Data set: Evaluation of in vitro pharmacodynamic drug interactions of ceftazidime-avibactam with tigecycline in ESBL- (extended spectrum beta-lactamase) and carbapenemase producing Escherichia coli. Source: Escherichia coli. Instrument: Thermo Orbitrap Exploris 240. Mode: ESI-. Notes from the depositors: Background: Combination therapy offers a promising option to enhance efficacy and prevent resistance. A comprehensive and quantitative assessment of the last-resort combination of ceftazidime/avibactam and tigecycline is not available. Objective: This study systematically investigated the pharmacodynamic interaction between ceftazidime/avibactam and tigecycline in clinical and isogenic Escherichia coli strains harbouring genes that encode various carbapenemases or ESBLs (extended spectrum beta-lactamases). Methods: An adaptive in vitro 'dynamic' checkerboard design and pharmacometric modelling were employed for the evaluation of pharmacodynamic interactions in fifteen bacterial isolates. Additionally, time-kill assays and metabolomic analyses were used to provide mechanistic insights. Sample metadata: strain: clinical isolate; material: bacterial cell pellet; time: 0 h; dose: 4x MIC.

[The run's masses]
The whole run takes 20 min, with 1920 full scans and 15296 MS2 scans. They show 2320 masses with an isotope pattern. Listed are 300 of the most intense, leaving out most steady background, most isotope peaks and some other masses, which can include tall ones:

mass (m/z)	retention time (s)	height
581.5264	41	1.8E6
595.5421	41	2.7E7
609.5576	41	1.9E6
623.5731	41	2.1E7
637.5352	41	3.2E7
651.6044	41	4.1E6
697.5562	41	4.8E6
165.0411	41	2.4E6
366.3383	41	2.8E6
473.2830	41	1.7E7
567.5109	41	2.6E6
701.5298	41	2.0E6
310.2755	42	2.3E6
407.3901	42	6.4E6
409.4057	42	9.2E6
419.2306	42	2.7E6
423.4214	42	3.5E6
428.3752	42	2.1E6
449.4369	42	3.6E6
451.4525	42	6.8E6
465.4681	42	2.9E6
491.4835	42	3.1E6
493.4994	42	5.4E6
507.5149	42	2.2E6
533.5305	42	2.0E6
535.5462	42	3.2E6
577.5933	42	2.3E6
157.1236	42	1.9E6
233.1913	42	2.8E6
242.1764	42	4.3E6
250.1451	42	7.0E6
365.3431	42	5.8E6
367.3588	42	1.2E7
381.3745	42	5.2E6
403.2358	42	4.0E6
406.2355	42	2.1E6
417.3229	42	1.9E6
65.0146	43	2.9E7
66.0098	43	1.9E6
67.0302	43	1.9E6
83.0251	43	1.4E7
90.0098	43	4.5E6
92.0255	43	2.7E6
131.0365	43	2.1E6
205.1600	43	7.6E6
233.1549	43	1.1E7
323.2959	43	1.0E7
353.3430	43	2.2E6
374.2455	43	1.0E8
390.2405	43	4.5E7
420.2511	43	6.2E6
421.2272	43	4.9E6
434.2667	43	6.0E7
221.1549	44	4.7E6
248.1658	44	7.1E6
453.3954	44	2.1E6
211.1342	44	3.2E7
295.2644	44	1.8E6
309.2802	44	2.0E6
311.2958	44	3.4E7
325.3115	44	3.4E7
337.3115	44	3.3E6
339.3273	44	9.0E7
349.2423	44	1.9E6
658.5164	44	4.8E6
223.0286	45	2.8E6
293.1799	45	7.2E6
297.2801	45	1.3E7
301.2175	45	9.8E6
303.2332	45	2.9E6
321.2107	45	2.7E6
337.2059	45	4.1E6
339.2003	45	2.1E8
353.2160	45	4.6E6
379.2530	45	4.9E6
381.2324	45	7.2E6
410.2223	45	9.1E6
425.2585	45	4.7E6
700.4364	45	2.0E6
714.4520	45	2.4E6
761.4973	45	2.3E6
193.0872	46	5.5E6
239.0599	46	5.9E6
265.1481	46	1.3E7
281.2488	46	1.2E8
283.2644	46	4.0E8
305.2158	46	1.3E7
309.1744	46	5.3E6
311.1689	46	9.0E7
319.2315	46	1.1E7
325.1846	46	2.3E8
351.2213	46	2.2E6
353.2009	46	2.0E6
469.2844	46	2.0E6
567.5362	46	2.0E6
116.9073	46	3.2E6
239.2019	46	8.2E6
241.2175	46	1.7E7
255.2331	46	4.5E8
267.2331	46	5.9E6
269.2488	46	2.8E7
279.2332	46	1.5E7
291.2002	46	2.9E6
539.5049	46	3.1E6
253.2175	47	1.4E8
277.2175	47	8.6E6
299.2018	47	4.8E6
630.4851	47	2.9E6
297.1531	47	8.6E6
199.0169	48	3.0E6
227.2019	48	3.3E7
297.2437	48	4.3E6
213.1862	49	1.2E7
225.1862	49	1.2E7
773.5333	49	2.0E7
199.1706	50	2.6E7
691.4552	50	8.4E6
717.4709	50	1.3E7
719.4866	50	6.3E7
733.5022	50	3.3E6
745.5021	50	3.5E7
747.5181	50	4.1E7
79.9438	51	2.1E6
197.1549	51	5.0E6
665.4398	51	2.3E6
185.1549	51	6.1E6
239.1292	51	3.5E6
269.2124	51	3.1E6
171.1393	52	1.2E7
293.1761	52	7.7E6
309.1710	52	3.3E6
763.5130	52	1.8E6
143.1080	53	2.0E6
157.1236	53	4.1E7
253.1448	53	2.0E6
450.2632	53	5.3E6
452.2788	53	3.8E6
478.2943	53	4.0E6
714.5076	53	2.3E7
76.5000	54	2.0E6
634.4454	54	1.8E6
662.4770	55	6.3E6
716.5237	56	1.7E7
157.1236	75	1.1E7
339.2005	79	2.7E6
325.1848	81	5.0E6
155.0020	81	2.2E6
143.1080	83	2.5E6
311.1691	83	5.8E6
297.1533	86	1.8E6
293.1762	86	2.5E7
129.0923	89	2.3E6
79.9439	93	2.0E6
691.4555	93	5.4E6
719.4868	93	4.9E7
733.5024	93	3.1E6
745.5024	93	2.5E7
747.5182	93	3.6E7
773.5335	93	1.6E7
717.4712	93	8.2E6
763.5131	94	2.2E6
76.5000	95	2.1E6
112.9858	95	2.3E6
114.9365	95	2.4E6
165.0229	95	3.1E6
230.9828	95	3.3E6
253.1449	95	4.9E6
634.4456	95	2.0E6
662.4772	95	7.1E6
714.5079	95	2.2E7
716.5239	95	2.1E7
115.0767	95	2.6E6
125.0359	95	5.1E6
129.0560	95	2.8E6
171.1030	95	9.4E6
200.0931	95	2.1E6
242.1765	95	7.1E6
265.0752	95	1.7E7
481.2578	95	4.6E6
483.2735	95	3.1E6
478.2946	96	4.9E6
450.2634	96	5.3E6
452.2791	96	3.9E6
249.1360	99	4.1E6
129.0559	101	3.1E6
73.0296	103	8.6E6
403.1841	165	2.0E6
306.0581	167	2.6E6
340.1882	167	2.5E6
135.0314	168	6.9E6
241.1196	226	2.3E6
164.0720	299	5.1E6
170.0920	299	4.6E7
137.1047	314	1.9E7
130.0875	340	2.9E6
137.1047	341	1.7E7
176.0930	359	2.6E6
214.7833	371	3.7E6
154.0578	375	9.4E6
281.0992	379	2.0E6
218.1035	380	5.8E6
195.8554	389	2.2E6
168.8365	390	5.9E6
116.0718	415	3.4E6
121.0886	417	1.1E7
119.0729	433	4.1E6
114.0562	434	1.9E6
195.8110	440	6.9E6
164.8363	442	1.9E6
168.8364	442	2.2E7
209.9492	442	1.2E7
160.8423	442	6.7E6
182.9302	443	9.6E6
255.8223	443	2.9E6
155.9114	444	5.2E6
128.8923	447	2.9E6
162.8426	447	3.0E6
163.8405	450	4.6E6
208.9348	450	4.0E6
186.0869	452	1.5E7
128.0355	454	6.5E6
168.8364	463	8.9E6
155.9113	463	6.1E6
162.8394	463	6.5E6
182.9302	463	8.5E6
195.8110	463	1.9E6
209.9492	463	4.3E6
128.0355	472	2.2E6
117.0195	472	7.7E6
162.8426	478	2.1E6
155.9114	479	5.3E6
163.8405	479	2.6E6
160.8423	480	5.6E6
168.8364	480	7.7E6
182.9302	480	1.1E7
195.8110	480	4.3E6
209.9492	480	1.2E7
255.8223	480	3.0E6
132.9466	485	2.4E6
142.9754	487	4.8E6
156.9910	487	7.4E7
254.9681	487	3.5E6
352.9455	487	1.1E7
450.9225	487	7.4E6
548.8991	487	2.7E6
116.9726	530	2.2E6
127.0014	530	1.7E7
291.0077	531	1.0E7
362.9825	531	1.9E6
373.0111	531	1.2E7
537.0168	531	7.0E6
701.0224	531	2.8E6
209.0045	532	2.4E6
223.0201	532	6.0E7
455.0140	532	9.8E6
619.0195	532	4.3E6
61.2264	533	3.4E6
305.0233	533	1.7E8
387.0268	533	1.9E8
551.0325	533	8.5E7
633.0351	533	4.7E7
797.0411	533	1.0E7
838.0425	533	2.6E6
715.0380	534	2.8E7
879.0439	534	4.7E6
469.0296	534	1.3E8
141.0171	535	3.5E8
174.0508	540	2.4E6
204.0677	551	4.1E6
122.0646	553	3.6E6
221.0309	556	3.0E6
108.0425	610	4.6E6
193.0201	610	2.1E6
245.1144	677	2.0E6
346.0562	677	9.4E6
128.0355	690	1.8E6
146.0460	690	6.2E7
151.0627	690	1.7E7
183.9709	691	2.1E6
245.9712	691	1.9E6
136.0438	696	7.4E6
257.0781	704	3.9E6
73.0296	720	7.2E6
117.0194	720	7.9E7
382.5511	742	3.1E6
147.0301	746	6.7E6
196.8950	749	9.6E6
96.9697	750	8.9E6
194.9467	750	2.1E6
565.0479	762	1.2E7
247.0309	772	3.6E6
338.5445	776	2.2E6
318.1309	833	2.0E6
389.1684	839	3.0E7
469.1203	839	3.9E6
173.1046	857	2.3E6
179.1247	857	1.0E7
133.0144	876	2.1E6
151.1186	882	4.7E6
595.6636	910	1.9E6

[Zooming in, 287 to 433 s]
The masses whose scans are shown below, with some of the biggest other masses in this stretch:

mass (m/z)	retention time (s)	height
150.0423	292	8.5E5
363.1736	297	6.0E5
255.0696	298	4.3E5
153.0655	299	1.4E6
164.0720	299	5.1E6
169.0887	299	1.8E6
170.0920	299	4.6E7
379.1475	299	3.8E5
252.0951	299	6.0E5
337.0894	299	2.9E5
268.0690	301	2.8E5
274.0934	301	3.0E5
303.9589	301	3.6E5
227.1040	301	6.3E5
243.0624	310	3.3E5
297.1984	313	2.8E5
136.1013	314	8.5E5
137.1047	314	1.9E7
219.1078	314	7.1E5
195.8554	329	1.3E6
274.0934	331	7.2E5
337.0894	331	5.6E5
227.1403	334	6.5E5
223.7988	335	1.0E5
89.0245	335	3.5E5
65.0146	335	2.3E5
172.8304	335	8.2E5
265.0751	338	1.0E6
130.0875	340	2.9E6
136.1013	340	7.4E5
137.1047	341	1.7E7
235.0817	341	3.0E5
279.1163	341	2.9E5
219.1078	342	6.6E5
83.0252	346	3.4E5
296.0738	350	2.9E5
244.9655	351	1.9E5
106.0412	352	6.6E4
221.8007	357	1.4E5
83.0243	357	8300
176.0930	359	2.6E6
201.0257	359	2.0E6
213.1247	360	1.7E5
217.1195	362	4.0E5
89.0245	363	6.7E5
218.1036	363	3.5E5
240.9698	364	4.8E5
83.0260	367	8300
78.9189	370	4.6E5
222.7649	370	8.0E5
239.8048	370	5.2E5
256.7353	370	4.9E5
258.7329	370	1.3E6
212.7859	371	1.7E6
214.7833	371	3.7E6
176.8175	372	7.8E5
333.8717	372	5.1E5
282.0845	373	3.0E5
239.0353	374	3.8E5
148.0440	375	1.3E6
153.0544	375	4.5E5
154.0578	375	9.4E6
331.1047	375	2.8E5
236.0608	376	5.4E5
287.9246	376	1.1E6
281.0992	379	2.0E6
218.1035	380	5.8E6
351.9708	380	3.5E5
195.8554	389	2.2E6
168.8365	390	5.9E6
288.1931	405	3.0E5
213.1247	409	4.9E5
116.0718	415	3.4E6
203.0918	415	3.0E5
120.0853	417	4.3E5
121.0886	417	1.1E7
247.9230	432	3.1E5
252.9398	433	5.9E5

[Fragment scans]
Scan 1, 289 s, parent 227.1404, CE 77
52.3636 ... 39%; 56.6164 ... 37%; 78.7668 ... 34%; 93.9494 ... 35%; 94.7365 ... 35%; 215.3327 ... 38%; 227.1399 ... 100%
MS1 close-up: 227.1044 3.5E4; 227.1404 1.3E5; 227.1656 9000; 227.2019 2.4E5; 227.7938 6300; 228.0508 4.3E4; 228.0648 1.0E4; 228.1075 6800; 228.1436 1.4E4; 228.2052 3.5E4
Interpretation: Tentative composition C11H19N2O3-. This scan alone may not settle the call. The spectrum may be mixed.

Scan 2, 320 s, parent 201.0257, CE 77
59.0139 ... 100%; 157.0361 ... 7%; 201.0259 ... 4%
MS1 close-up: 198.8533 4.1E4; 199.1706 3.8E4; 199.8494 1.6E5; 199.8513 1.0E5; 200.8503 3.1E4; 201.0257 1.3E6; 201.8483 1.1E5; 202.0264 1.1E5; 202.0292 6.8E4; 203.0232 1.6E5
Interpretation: Candidate ion formulas, none certain: C5H13O4S2- 0.14.

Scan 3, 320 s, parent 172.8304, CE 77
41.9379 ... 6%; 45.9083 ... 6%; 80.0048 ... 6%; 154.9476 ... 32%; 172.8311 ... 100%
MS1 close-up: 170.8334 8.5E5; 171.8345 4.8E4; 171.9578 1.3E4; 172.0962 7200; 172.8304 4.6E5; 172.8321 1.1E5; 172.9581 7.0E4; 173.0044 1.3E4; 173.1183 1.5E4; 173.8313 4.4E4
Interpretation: Reads as inorganic or metal-containing ion.

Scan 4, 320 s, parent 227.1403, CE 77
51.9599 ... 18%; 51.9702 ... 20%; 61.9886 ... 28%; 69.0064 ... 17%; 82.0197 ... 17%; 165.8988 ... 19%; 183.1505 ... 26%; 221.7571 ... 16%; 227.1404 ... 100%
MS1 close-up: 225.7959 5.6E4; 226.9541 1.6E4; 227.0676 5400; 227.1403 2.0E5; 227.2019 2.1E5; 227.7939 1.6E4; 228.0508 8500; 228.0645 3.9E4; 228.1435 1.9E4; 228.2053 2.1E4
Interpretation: Tentative composition C11H19N2O3-. The spectrum may be mixed.

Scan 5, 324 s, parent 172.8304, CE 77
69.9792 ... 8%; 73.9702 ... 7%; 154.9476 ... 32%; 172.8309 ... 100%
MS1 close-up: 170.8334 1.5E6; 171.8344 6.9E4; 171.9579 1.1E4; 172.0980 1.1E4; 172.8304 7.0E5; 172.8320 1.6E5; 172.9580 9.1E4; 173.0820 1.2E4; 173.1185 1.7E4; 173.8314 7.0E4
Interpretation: Reads as inorganic or metal-containing ion. This scan alone may not settle the call.

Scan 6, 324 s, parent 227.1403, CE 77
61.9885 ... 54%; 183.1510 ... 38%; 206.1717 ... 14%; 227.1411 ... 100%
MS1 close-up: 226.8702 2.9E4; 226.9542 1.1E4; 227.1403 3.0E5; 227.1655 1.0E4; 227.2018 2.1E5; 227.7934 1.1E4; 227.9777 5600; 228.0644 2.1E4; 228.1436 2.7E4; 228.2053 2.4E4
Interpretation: Ion formula C11H19N2O3-; adduct and structure open.
Assigned peaks: 183.1510 C10H19N2O- (CO2 lost); 227.1411 C11H19N2O3- precursor

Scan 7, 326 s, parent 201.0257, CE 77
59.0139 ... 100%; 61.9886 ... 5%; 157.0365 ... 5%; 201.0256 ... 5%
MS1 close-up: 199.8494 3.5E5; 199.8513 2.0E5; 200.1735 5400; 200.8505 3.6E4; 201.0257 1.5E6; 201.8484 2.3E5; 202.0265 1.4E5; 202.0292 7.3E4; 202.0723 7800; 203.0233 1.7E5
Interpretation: Candidate ion formulas, none certain: C5H13O4S2- 0.16.

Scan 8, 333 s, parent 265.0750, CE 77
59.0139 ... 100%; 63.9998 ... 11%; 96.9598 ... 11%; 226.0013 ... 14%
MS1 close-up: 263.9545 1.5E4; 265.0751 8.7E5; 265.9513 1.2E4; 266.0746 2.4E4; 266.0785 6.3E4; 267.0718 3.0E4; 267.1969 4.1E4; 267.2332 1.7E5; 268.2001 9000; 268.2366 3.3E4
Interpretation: Tentative composition C10H17O6S-.
Assigned peaks: 59.0139 C2H3O2-; 96.9598 HO4S-

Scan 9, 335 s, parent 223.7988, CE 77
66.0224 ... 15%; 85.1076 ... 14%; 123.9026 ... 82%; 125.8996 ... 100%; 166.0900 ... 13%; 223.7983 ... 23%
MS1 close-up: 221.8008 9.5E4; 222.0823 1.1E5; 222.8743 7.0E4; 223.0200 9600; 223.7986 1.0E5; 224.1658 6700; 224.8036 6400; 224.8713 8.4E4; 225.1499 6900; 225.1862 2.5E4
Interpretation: Reads as inorganic or metal-containing ion.

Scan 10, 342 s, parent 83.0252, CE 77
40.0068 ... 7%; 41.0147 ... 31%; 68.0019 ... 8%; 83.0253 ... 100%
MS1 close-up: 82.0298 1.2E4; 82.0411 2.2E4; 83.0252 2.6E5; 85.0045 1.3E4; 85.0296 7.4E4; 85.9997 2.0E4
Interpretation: Ion C3H3N2O-, likely [M-H]- of C3H4N2O; structure open.
Structure candidates for C3H4N2O [M-H]-, most likely first: N-cyanoacetamide, CC(=O)NC#N (43%); other (57%)
Assigned peaks: 68.0019 C2N2O-•; 83.0253 C3H3N2O- precursor

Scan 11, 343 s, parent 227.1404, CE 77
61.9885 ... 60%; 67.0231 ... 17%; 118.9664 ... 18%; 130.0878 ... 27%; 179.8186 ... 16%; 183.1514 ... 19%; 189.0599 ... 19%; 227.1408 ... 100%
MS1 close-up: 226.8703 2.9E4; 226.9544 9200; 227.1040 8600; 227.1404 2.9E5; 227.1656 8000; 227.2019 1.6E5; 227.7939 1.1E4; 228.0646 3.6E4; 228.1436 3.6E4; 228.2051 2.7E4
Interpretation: Ion formula C11H19N2O3-; adduct and structure open.
Assigned peaks: 130.0878 C6H12NO2- (C5H7NO lost); 183.1514 C10H19N2O- (CO2 lost); 227.1408 C11H19N2O3- precursor

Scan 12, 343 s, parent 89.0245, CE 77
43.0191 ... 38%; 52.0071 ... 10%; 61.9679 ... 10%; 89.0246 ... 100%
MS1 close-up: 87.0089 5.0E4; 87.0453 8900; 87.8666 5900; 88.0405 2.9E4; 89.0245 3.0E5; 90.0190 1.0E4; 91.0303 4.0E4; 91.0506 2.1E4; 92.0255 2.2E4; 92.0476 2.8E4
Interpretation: Ion formula C3H5O3-; adduct and structure open.
Assigned peaks: 43.0191 C2H3O- (CH2O2 lost); 89.0246 C3H5O3- precursor

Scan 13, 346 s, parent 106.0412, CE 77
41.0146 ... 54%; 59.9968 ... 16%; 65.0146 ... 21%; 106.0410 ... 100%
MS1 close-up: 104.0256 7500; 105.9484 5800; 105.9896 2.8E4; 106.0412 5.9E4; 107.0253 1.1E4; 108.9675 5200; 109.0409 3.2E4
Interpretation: Ion C5H4N3-, likely [M-H]- of C5H5N3; structure open.
Assigned peaks: 65.0146 C3HN2- (C2H3N lost); 106.0410 C5H4N3- precursor

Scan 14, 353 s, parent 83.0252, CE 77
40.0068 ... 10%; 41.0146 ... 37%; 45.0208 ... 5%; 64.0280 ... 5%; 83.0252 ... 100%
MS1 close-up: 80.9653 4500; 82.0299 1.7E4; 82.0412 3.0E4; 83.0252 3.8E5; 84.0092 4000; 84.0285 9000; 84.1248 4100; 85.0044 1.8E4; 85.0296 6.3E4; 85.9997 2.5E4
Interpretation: Ion formula C3H3N2O-; adduct and structure open.
Structure candidates for C3H4N2O [M-H]-, most likely first: 1,3-Dihydroimidazol-2-one, O=c1[nH]cc[nH]1 (28%); 4H-1,3-oxazol-5-imine, N=C1CN=CO1 (4%); Cyanoacetamide, N#CCC(N)=O (4%); other (64%)

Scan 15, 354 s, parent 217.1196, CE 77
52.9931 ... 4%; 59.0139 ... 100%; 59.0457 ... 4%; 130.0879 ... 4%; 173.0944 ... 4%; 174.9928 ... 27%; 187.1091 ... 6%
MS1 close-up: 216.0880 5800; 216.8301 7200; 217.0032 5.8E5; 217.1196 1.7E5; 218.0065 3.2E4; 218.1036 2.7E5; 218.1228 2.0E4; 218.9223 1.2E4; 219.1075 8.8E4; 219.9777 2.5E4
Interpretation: Ion formula C9H17N2O4-; adduct and structure open.
Assigned peaks: 59.0139 C2H3O2-; 187.1091 C8H15N2O3- (CH2O lost)

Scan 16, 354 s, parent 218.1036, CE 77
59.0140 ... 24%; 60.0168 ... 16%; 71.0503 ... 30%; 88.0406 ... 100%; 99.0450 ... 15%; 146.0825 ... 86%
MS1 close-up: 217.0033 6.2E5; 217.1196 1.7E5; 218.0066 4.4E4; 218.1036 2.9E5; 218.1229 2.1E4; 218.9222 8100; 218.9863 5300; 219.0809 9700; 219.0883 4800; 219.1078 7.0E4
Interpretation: Putatively pantothenic acid (C9H17NO5, [M-H]-): CC(C)(CO)C(O)C(=O)NCCC(=O)O Regioisomers cannot be ruled out by MS2.
Assigned peaks: 59.0140 C2H3O2- acetate or sugar cross-ring ion; 71.0503 C4H7O- (piece *C(C)(C)CO); 88.0406 C3H6NO2-; 99.0450 C5H7O2-; 146.0825 C6H12NO3- (piece *NC(=O)C(O)C(C)(C)CO)

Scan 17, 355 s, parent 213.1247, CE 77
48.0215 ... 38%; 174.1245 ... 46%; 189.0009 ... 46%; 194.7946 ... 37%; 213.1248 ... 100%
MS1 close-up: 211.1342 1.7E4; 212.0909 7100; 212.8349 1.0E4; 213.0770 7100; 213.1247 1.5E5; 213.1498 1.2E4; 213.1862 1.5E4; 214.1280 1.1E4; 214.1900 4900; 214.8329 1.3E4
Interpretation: Tentative composition C10H17N2O3-.

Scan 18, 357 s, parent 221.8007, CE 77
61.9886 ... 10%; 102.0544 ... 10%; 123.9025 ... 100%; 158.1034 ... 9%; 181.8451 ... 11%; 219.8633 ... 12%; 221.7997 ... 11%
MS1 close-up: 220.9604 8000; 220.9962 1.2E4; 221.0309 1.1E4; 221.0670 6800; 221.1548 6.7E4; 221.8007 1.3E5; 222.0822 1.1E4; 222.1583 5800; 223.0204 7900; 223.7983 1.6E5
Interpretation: Reads as inorganic or metal-containing ion.

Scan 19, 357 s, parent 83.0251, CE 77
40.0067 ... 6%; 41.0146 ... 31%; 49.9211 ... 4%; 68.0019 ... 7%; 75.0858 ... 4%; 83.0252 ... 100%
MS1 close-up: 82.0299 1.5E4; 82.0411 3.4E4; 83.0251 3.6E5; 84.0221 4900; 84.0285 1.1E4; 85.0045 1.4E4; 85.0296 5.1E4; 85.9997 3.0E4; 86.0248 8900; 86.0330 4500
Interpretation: Ion C3H3N2O-, likely [M-H]- of C3H4N2O; structure open.
Structure candidates for C3H4N2O [M-H]-, most likely first: N-cyanoacetamide, CC(=O)NC#N (43%); other (57%)
Assigned peaks: 68.0019 C2N2O-•; 83.0252 C3H3N2O- precursor

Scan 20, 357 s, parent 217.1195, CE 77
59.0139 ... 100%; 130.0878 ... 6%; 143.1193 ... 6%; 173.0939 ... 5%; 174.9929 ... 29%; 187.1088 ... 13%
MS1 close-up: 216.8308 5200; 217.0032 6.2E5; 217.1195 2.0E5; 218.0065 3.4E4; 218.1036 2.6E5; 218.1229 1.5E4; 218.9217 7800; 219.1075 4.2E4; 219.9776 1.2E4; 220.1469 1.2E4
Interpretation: Ion formula C9H17N2O4-; adduct and structure open.
Assigned peaks: 59.0139 C2H3O2-; 130.0878 C6H12NO2- (C3H5NO2 lost); 143.1193 C7H15N2O- (C2H2O3 lost); 173.0939 C7H13N2O3- (C2H4O lost); 187.1088 C8H15N2O3- (CH2O lost)

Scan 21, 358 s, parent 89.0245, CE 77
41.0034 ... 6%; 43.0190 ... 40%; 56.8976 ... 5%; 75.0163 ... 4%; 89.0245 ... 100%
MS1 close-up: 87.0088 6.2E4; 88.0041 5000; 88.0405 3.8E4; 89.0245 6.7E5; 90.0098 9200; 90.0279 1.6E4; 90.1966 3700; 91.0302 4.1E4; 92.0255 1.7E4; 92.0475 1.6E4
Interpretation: Ion formula C3H5O3-; adduct and structure open.
Assigned peaks: 41.0034 C2HO- (CH4O2 lost); 43.0190 C2H3O- (CH2O2 lost); 89.0245 C3H5O3- precursor

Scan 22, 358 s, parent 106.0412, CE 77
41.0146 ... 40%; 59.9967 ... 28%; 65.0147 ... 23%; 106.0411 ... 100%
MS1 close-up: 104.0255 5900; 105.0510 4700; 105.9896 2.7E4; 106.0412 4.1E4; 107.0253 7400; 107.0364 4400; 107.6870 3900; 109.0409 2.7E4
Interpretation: Ion C5H4N3-, likely [M-H]- of C5H5N3; structure open.
Assigned peaks: 65.0147 C3HN2- (C2H3N lost); 106.0411 C5H4N3- precursor

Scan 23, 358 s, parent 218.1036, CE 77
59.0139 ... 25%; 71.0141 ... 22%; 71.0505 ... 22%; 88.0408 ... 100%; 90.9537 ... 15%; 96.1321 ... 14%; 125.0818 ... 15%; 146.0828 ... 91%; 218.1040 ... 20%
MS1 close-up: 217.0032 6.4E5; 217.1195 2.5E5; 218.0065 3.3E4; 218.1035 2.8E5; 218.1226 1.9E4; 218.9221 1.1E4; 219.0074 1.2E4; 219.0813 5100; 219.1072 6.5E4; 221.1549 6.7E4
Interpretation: pantothenic acid, C9H17NO5, [M-H]-, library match (level 2). SMILES CC(C)(CO)C(O)C(=O)NCCC(=O)O Regioisomers cannot be ruled out by MS2.
Assigned peaks: 59.0139 C2H3O2- acetate or sugar cross-ring ion; 71.0141 C3H3O2-; 71.0505 C4H7O- (piece *C(C)(C)CO); 88.0408 C3H6NO2-; 146.0828 C6H12NO3- (piece *NC(=O)C(O)C(C)(C)CO); 218.1040 C9H16NO5- precursor

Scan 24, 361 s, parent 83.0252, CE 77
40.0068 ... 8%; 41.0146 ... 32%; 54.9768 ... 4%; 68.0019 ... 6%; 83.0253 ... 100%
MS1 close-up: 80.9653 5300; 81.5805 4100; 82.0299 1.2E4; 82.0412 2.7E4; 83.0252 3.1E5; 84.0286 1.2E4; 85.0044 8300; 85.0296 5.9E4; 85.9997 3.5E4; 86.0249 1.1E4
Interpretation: Ion C3H3N2O-, likely [M-H]- of C3H4N2O; structure open.
Structure candidates for C3H4N2O [M-H]-, most likely first: N-cyanoacetamide, CC(=O)NC#N (43%); other (57%)
Assigned peaks: 68.0019 C2N2O-•; 83.0253 C3H3N2O- precursor

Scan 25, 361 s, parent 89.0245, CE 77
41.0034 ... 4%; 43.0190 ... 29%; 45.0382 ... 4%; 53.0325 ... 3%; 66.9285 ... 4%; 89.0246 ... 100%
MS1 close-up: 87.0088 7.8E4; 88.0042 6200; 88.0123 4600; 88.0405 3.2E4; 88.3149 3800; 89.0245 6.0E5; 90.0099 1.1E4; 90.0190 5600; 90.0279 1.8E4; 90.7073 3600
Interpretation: Ion formula C3H5O3-; adduct and structure open. Likely class: Hydroxy acids and derivatives.
Assigned peaks: 41.0034 C2HO- (CH4O2 lost); 43.0190 C2H3O- (CH2O2 lost); 89.0246 C3H5O3- precursor

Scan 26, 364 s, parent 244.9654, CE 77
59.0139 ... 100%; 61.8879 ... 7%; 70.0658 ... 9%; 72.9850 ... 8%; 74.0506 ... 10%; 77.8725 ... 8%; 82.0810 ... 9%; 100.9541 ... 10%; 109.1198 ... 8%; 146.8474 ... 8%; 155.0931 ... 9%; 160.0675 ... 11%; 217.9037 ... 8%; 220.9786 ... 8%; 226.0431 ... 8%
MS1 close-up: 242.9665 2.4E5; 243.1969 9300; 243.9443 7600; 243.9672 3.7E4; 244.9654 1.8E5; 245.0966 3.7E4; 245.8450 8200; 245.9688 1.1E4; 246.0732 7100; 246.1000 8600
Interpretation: Unassigned.

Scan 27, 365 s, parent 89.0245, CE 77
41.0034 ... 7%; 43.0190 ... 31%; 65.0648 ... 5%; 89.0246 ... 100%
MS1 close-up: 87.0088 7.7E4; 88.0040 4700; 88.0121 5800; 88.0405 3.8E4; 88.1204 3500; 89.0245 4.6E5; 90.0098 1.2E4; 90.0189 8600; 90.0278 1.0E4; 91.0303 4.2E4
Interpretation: Ion formula C3H5O3-; adduct and structure open.
Assigned peaks: 41.0034 C2HO- (CH4O2 lost); 43.0190 C2H3O- (CH2O2 lost); 89.0246 C3H5O3- precursor

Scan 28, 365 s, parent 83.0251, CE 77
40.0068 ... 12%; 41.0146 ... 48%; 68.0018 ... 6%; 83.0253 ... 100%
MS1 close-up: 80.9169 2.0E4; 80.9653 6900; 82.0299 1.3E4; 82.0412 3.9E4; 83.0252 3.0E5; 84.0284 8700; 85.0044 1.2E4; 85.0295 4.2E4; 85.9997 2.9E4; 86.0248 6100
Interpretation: Ion C3H3N2O-, likely [M-H]- of C3H4N2O; structure open.
Structure candidates for C3H4N2O [M-H]-, most likely first: N-cyanoacetamide, CC(=O)NC#N (43%); other (57%)
Assigned peaks: 68.0018 C2N2O-•; 83.0253 C3H3N2O- precursor

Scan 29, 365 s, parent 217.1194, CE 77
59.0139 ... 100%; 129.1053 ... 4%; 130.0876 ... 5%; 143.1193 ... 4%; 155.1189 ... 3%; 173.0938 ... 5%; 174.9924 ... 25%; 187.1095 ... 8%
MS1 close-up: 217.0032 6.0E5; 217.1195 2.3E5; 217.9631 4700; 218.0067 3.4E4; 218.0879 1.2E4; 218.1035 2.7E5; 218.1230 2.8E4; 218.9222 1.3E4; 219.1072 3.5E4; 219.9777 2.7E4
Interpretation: Ion formula C9H17N2O4-; adduct and structure open.
Assigned peaks: 59.0139 C2H3O2-; 130.0876 C6H12NO2- (C3H5NO2 lost); 143.1193 C7H15N2O- (C2H2O3 lost); 173.0938 C7H13N2O3- (C2H4O lost); 187.1095 C8H15N2O3- (CH2O lost)

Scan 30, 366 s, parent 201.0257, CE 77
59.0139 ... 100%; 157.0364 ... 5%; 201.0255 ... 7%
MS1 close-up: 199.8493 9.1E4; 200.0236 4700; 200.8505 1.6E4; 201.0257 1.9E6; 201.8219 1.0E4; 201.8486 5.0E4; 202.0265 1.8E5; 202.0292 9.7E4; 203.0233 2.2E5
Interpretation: Candidate ion formulas, none certain: C5H13O4S2- 0.24.

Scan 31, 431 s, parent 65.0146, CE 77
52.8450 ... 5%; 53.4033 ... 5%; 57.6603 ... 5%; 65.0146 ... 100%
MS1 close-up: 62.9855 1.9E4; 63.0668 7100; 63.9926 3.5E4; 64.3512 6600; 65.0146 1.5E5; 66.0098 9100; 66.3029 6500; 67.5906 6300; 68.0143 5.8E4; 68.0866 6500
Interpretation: Tentative composition C3HN2-. This scan alone may not settle the call.

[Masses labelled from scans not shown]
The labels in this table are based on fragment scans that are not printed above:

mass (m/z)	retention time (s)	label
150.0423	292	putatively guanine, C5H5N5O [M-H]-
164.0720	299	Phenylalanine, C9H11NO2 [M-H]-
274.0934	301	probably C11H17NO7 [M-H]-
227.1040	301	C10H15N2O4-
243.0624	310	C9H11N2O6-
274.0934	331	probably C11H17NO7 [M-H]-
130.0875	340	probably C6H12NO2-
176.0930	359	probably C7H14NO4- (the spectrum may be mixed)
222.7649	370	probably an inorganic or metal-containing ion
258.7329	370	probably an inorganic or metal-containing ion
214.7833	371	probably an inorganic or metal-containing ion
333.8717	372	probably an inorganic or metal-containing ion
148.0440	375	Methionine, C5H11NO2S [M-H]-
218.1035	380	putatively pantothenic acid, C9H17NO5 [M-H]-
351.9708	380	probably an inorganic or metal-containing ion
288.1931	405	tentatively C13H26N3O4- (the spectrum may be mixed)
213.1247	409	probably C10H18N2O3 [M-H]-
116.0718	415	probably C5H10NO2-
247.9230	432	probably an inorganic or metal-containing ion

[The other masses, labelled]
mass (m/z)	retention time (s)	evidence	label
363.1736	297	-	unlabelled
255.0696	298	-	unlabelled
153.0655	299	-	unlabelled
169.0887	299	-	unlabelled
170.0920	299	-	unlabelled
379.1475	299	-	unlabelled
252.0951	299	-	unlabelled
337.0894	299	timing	probably [M+NO3]- of the molecule that gives 274.0934 (C11H17NO7)
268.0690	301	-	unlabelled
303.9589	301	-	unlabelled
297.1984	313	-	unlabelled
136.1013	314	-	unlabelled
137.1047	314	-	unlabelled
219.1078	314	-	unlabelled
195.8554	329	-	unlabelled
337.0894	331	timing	probably [M+NO3]- of the molecule that gives 274.0934 (C11H17NO7)
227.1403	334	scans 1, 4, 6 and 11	tentatively C11H19N2O3- (the spectrum may be mixed)
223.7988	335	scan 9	probably an inorganic or metal-containing ion
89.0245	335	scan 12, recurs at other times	C3H5O3- (perhaps background, or a peak's tail)
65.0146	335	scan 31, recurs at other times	tentatively C3HN2- (perhaps background, or a peak's tail)
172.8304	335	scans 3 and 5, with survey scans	probably an isotope peak of 170.8335
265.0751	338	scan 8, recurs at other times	tentatively C10H17O6S- (perhaps background, or a peak's tail)
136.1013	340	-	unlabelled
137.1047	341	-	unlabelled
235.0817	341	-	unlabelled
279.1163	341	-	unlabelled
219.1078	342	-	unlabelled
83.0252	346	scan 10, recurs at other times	probably C3H4N2O [M-H]- (perhaps background, or a peak's tail)
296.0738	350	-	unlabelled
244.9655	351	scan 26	unlabelled
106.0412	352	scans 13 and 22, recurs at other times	probably C5H5N3 [M-H]- (perhaps background, or a peak's tail)
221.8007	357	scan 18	probably an inorganic or metal-containing ion
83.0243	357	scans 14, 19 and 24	probably C3H4N2O [M-H]-
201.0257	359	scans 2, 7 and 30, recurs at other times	unlabelled (perhaps background, or a peak's tail)
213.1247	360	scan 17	tentatively C10H17N2O3-
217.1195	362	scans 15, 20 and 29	C9H17N2O4-
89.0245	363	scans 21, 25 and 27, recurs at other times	C3H5O3- (perhaps background, or a peak's tail)
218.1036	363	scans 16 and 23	putatively pantothenic acid, C9H17NO5 [M-H]-
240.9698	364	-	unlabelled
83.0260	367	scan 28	probably C3H4N2O [M-H]-
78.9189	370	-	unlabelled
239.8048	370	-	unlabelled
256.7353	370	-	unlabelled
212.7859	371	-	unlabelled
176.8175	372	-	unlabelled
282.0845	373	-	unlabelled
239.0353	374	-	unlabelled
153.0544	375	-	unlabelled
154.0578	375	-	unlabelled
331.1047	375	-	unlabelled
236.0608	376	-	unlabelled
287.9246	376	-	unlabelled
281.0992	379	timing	probably [M+NO3]- of the molecule that gives 218.1035 (putatively pantothenic acid)
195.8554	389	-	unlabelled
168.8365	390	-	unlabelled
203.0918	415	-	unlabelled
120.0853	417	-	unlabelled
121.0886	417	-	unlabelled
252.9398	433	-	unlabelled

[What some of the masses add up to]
- At 301 s, 2 masses probably come from one molecule, C11H17NO7: 274.0934 [M-H]- and 337.0894 [M+NO3]-.
- At 331 s, 2 masses probably come from one molecule, C11H17NO7: 274.0934 [M-H]- and 337.0894 [M+NO3]-.
- At 380 s, 2 masses probably come from one molecule, putatively pantothenic acid (C9H17NO5): 218.1035 [M-H]- and 281.0992 [M+NO3]-.